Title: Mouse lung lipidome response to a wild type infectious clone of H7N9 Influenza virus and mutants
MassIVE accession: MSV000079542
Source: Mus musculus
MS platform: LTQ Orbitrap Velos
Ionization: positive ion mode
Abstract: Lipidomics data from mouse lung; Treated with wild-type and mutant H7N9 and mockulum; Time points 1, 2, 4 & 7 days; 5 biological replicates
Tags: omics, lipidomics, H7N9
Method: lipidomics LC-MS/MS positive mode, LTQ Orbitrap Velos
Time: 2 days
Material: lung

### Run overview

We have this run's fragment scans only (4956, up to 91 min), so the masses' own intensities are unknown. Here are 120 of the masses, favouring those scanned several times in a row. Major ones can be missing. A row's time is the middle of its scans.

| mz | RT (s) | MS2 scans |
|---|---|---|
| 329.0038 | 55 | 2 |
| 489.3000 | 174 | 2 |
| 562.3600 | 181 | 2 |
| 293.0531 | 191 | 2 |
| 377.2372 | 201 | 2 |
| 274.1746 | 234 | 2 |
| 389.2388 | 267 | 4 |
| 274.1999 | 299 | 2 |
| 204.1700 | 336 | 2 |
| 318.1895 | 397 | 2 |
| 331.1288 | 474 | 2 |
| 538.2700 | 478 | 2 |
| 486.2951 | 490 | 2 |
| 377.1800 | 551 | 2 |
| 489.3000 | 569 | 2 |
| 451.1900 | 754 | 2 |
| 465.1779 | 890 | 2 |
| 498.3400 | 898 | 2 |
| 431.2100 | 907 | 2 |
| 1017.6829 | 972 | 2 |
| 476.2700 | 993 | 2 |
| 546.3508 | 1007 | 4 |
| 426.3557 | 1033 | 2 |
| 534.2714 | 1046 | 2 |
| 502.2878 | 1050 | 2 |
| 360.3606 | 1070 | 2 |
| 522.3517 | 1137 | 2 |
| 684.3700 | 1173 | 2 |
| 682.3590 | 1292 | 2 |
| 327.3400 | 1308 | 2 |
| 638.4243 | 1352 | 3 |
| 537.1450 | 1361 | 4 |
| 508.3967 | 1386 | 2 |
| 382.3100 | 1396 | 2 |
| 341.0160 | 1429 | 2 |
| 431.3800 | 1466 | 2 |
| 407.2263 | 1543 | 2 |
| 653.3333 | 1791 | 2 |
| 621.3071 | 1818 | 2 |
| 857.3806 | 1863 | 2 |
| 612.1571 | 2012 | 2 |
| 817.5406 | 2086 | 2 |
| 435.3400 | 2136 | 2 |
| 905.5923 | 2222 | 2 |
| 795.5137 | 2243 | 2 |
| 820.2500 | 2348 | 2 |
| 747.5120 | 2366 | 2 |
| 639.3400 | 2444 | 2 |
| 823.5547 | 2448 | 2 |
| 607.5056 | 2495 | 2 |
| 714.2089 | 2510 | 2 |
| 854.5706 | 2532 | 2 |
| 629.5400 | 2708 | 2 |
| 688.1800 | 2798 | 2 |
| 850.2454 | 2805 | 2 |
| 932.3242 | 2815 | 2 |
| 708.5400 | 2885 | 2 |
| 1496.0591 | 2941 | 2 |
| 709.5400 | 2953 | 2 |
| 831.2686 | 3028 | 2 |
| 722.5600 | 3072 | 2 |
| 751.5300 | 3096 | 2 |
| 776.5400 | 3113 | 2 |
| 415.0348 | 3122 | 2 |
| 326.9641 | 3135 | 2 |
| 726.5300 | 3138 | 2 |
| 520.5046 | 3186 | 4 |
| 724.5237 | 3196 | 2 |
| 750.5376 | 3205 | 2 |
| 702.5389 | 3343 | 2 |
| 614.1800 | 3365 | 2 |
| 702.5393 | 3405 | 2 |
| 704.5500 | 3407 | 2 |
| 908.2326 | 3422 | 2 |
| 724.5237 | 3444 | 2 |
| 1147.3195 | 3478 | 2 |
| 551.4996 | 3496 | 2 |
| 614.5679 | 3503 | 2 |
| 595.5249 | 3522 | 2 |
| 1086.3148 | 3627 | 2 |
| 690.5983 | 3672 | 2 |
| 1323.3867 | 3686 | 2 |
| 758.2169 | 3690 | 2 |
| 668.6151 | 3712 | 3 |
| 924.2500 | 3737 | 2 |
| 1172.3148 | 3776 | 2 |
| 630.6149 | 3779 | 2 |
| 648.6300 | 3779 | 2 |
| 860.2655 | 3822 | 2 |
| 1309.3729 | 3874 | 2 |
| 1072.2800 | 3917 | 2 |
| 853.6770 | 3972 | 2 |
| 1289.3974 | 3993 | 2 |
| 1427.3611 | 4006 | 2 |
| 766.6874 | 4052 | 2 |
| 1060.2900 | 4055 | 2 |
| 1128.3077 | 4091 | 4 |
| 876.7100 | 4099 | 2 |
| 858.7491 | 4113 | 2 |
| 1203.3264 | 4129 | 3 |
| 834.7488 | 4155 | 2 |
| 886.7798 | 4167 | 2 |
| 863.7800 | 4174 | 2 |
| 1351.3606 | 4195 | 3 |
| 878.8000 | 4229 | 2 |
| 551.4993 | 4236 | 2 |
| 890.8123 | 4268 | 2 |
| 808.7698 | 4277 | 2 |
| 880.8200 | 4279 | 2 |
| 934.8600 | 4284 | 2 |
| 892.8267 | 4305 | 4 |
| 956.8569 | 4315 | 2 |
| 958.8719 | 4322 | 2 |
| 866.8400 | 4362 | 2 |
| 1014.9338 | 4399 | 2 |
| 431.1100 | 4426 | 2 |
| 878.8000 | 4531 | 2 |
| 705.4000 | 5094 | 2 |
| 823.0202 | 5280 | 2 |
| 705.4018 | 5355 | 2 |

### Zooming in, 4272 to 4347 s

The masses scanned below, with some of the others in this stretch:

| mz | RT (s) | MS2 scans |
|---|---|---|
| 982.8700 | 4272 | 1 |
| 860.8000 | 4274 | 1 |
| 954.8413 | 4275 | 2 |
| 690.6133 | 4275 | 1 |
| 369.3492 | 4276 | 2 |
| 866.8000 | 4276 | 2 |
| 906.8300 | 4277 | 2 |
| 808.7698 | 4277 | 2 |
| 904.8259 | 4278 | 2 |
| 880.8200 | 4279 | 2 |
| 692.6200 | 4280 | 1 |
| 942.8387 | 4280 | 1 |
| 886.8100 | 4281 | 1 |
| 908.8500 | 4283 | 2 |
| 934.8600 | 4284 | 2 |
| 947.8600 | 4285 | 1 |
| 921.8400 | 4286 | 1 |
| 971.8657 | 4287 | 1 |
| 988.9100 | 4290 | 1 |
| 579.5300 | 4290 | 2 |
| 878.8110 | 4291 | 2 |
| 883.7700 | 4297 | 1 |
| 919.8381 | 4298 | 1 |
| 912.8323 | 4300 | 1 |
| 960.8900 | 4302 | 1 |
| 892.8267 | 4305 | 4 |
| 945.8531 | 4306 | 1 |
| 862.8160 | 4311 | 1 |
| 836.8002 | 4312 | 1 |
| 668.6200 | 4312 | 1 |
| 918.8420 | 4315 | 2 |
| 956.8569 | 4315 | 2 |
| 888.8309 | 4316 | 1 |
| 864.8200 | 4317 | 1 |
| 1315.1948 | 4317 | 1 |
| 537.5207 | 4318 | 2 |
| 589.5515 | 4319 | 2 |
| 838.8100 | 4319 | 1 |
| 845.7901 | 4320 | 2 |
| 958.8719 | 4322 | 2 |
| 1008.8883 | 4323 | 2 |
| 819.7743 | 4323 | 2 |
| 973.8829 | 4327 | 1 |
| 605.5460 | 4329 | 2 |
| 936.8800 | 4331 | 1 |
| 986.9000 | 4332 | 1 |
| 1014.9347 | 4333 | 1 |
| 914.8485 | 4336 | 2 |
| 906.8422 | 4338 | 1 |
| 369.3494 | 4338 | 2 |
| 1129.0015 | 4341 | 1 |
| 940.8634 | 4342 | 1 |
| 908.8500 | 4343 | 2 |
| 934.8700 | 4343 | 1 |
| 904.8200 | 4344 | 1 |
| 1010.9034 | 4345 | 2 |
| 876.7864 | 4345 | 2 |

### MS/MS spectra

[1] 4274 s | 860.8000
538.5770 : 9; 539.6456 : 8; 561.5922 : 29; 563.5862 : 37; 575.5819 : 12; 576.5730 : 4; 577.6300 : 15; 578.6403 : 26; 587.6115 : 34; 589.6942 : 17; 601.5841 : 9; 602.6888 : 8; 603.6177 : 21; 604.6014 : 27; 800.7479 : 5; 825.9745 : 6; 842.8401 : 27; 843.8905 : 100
Ion formula probably C55H106NO5+. A better scan would help confirm this.

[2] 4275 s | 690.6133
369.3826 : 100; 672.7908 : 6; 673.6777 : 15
Ion formula probably C47H80NO2+. A better scan would help confirm this. Much of the strong signal is not assigned to this ion.

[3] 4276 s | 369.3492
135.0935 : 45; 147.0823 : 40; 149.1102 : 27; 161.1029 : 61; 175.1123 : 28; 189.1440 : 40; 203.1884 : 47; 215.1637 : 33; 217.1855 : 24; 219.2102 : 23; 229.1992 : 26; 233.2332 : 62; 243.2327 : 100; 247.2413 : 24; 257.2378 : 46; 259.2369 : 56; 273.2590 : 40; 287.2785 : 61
Ion formula C27H45+; adduct and structure open. A better scan would help confirm this. Much of the strong signal is not assigned to this ion.

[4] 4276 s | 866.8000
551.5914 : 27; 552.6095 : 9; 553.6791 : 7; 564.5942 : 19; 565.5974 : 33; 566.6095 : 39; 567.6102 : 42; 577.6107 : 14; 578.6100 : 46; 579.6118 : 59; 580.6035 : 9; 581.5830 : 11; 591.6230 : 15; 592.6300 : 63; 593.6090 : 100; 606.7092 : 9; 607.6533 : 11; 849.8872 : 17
Ion formula probably C54H106NO6+. The selected precursor is its M+2 isotope peak.

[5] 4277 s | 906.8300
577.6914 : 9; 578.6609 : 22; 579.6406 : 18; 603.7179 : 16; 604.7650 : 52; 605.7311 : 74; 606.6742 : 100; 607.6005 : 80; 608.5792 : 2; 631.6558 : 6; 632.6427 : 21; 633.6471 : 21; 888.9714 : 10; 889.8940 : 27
Ion formula probably C57H110NO6+. The selected precursor is its M+2 isotope peak.

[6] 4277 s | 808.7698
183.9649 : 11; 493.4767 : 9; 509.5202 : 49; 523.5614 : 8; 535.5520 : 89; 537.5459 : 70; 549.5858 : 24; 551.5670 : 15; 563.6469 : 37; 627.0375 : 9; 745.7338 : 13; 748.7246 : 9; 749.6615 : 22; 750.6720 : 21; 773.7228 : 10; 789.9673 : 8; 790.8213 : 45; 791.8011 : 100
Ion formula probably C51H102NO5+.

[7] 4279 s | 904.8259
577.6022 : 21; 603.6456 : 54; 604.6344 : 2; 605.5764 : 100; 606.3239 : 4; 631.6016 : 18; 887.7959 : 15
Ion formula C57H110NO6+; adduct and structure open. A better scan would help confirm this.

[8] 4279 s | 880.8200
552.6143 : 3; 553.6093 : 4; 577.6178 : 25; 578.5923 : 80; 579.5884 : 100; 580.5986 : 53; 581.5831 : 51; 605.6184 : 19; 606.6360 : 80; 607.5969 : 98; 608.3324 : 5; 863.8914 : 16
Ion formula probably C55H108NO6+. The selected precursor is its M+2 isotope peak.

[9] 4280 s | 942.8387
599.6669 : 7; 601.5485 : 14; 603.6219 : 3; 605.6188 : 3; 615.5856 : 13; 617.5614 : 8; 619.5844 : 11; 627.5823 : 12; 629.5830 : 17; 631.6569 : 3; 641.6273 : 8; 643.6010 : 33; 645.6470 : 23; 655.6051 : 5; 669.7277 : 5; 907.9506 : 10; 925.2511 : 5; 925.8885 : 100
Ion formula probably C60H112NO6+. A better scan would help confirm this.

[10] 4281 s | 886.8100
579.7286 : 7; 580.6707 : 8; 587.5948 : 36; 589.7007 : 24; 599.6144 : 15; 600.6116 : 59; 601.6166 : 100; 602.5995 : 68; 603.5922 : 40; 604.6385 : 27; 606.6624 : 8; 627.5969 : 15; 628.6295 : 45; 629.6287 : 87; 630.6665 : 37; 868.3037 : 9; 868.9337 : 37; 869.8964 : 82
Ion formula probably C57H106NO5+. The selected precursor is its M+2 isotope peak.

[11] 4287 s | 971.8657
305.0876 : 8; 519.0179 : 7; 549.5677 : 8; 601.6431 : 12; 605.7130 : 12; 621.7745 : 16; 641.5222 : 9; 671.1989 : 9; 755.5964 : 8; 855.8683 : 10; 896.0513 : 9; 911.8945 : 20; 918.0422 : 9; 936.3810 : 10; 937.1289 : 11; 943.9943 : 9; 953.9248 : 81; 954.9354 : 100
Ion formula probably C61H115N2O6+. Another ion of the same compound would help confirm this.

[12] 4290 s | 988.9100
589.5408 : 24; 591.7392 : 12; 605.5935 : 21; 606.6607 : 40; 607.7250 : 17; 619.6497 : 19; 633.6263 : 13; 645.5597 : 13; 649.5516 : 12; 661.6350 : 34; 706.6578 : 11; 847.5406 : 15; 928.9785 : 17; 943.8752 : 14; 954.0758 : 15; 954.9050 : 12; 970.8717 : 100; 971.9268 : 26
Ion formula probably C63H120NO6+. The selected precursor is its M+2 isotope peak.

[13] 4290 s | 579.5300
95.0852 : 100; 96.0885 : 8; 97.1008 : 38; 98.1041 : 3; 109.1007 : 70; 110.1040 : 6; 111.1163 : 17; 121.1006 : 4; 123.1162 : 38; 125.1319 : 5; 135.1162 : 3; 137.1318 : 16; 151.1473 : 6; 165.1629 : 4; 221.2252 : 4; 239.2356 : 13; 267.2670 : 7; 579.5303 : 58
Ion formula probably C37H71O4+.
Assigned peaks: 95.0852: C7H11+ | 97.1008: C7H13+ | 109.1007: C8H13+ | 111.1163: C8H15+ | 123.1162: C9H15+ | 125.1319: C9H17+ | 137.1318: C10H17+ | 151.1473: C11H19+ | 239.2356: C16H31O+ | 267.2670: C18H35O+ | 579.5303: C37H71O4+ (precursor)

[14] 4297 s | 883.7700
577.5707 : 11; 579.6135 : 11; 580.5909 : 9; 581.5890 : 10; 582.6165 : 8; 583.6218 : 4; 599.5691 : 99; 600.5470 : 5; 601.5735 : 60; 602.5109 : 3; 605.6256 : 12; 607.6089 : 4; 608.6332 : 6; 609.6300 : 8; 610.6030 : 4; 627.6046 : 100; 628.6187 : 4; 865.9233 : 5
Ion formula probably C55H104NaO6+.
Assigned peaks: 599.5691: C39H76NaO2+ | 601.5735: C37H77O5+

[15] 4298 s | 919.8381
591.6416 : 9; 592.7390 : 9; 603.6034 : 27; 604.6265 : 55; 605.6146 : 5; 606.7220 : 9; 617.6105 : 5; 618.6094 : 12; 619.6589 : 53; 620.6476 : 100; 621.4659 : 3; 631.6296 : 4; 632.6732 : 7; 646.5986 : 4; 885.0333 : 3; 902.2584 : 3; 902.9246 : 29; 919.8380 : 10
Ion formula probably C57H111N2O6+. Another ion of the same compound would help confirm this.

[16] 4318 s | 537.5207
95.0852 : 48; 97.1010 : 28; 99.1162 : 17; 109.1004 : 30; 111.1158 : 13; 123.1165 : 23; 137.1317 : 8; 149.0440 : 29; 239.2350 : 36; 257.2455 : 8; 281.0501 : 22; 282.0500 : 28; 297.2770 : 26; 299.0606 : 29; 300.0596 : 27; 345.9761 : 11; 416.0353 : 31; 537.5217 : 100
By mass alone: 137.1317 C10H17+, 123.1165 C9H15+, 111.1158 C8H15+, 109.1004 C8H13+, 99.1162 C7H15+, 97.1010 C7H13+, 95.0852 C7H11+. No formula scored well. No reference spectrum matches.

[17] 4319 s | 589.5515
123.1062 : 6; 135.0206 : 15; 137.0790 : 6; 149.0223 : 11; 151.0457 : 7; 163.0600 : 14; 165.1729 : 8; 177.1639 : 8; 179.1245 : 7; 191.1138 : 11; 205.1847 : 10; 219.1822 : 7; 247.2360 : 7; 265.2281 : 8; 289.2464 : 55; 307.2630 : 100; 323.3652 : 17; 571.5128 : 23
Ion formula probably C39H73O3+.

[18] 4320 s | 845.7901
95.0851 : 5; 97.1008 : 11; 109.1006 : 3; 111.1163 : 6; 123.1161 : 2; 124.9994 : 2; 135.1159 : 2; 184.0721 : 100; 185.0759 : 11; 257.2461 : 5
By mass alone: 111.1163 C8H15+, 97.1008 C7H13+, 95.0851 C7H11+. No formula scored well. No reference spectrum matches.

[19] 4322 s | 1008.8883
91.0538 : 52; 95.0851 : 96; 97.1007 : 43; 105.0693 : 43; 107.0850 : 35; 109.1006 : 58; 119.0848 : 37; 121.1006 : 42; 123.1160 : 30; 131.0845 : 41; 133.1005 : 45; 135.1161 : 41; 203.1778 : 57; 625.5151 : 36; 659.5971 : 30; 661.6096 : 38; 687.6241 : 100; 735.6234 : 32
Ion formula C65H118NO6+; adduct and structure open. Likely class: Glycerolipids.
Assigned peaks: 91.0538: C7H7+ | 95.0851: C7H11+ | 97.1007: C7H13+ | 105.0693: C8H9+ | 107.0850: C8H11+ | 109.1006: C8H13+ | 119.0848: C9H11+ | 121.1006: C9H13+ | 123.1160: C9H15+ | 131.0845: C10H11+ | 133.1005: C10H13+ | 135.1161: C10H15+ | 203.1778: C15H23+ | 625.5151: C41H69O4+ | 661.6096: C43H81O4+ | 687.6241: C45H83O4+ | 735.6234: C49H83O4+

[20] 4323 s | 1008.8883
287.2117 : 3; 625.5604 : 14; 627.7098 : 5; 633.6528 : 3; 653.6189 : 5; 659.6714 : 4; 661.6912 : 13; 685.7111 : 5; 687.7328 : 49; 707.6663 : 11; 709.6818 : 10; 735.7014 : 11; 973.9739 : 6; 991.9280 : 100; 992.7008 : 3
Ion formula C65H118NO6+; adduct and structure open.

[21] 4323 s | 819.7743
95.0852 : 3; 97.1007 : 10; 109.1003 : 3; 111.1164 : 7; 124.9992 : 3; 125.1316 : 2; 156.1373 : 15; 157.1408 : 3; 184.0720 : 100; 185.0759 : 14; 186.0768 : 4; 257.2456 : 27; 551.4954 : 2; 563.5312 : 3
By mass alone: 111.1164 C8H15+, 97.1007 C7H13+. No formula scored well. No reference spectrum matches.

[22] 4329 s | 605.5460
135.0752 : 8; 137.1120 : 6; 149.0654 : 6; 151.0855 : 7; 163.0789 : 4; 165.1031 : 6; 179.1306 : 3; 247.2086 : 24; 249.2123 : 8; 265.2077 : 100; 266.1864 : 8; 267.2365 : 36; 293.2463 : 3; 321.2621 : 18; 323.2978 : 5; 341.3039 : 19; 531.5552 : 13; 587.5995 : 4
Ion formula C39H73O4+; adduct and structure open. A better scan would help confirm this. Much of the strong signal is not assigned to this ion.

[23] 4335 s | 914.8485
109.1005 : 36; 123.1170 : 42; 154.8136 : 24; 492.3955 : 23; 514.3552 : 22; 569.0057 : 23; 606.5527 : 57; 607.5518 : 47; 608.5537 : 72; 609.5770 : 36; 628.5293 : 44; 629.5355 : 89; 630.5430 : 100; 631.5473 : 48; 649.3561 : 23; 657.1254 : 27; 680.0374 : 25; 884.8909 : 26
Ion formula probably C59H112NO5+. A better scan would help confirm this.
Assigned peaks: 109.1005: C8H13+ | 123.1170: C9H15+ | 492.3955: C34H52O2+• | 609.5770: C39H77O4+ | 629.5355: C40H71NO4+• | 630.5430: C40H72NO4+

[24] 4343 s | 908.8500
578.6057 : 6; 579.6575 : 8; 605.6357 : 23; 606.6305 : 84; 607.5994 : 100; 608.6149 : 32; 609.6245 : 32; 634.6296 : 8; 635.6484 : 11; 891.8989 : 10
Ion formula probably C57H112NO6+.

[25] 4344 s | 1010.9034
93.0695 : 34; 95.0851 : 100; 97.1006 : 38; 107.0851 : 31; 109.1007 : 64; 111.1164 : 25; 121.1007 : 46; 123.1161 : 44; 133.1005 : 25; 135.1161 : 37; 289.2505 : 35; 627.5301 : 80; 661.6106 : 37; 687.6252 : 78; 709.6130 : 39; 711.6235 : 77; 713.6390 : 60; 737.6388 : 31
[M+NH4]+ of TG 62:5, C65H116O6 (rule-based lipid annotation).
Assigned peaks: 93.0695: C7H9+ | 95.0851: C7H11+ | 97.1006: C7H13+ | 107.0851: C8H11+ | 109.1007: C8H13+ | 111.1164: C8H15+ | 121.1007: C9H13+ | 123.1161: C9H15+ | 133.1005: C10H13+ | 135.1161: C10H15+ | 289.2505: C20H33O+ | 627.5301: C41H71O4+ | 661.6106: C43H81O4+ | 687.6252: C45H83O4+ | 709.6130: C47H81O4+ | 711.6235: C47H83O4+ | 713.6390: C47H85O4+ | 737.6388: C49H85O4+

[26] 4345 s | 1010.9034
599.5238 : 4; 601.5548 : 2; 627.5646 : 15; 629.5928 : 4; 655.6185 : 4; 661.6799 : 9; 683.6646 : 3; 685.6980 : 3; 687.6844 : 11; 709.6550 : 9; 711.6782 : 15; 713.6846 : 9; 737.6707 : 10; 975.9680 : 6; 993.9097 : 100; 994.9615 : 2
Ion formula probably C65H120NO6+.

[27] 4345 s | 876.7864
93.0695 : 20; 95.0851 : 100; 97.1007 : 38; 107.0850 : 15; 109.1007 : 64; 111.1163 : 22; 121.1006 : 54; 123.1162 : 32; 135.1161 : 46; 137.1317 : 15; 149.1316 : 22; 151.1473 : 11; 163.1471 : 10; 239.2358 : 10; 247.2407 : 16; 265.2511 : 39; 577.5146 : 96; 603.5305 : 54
By mass alone: 163.1471 C12H19+, 151.1473 C11H19+, 149.1316 C11H17+, 137.1317 C10H17+, 135.1161 C10H15+, 123.1162 C9H15+, 121.1006 C9H13+, 111.1163 C8H15+, 109.1007 C8H13+, 107.0850 C8H11+, 97.1007 C7H13+, 95.0851 C7H11+, 93.0695 C7H9+. No formula scored well. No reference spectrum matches.

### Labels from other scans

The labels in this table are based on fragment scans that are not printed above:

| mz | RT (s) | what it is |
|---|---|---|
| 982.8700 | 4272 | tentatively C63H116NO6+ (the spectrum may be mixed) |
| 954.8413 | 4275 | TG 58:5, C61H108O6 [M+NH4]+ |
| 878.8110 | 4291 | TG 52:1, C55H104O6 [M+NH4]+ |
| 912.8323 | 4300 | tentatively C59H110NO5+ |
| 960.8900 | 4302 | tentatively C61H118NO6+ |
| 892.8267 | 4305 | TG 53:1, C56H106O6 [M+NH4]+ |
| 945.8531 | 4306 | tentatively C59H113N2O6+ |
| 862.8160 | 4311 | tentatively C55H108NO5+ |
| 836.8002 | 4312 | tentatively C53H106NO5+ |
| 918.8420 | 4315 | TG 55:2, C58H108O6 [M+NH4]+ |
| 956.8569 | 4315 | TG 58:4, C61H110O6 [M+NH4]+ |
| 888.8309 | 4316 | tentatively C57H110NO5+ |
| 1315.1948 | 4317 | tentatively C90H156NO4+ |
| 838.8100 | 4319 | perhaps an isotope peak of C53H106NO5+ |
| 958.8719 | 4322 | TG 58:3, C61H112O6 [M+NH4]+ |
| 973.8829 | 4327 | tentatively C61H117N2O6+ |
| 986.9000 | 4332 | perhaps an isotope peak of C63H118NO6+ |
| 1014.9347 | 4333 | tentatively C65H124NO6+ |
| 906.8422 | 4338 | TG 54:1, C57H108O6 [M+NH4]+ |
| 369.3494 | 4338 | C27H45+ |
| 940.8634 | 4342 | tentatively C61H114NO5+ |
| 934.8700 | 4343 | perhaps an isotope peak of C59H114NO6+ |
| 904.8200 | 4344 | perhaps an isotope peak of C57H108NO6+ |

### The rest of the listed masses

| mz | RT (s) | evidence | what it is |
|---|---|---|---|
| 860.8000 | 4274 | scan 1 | tentatively C55H106NO5+ |
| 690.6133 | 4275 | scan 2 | tentatively C47H80NO2+ (the spectrum may be mixed) |
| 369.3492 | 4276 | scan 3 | probably C27H45+ (the spectrum may be mixed) |
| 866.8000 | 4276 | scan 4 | perhaps an isotope peak of C54H106NO6+ |
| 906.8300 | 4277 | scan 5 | perhaps an isotope peak of C57H110NO6+ |
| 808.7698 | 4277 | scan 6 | tentatively C51H102NO5+ |
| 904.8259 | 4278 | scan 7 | probably C57H110NO6+ |
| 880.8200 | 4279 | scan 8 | perhaps an isotope peak of C55H108NO6+ |
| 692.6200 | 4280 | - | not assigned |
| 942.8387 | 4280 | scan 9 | tentatively C60H112NO6+ |
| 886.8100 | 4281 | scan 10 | perhaps an isotope peak of C57H106NO5+ |
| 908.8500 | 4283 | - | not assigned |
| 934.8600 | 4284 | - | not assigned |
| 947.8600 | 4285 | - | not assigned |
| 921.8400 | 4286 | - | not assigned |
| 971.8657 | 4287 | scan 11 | tentatively C61H115N2O6+ |
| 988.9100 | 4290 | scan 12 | perhaps an isotope peak of C63H120NO6+ |
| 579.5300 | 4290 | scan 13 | tentatively C37H71O4+ |
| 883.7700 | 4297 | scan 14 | tentatively C55H104NaO6+ |
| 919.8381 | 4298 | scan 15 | tentatively C57H111N2O6+ |
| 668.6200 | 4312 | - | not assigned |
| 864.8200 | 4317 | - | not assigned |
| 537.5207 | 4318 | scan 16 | not assigned |
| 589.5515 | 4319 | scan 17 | tentatively C39H73O3+ |
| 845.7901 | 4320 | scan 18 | not assigned |
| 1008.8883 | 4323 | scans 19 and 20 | C65H118NO6+ |
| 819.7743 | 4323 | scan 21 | not assigned |
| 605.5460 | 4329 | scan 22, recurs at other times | probably C39H73O4+ (the spectrum may be mixed) (perhaps background, or a peak's tail) |
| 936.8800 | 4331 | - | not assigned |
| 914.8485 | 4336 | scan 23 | tentatively C59H112NO5+ |
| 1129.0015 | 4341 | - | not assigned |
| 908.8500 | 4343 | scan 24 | perhaps an isotope peak of C57H112NO6+ |
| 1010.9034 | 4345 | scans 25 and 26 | TG 62:5, C65H116O6 [M+NH4]+ |
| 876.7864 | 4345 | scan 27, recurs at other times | not assigned (perhaps background, or a peak's tail) |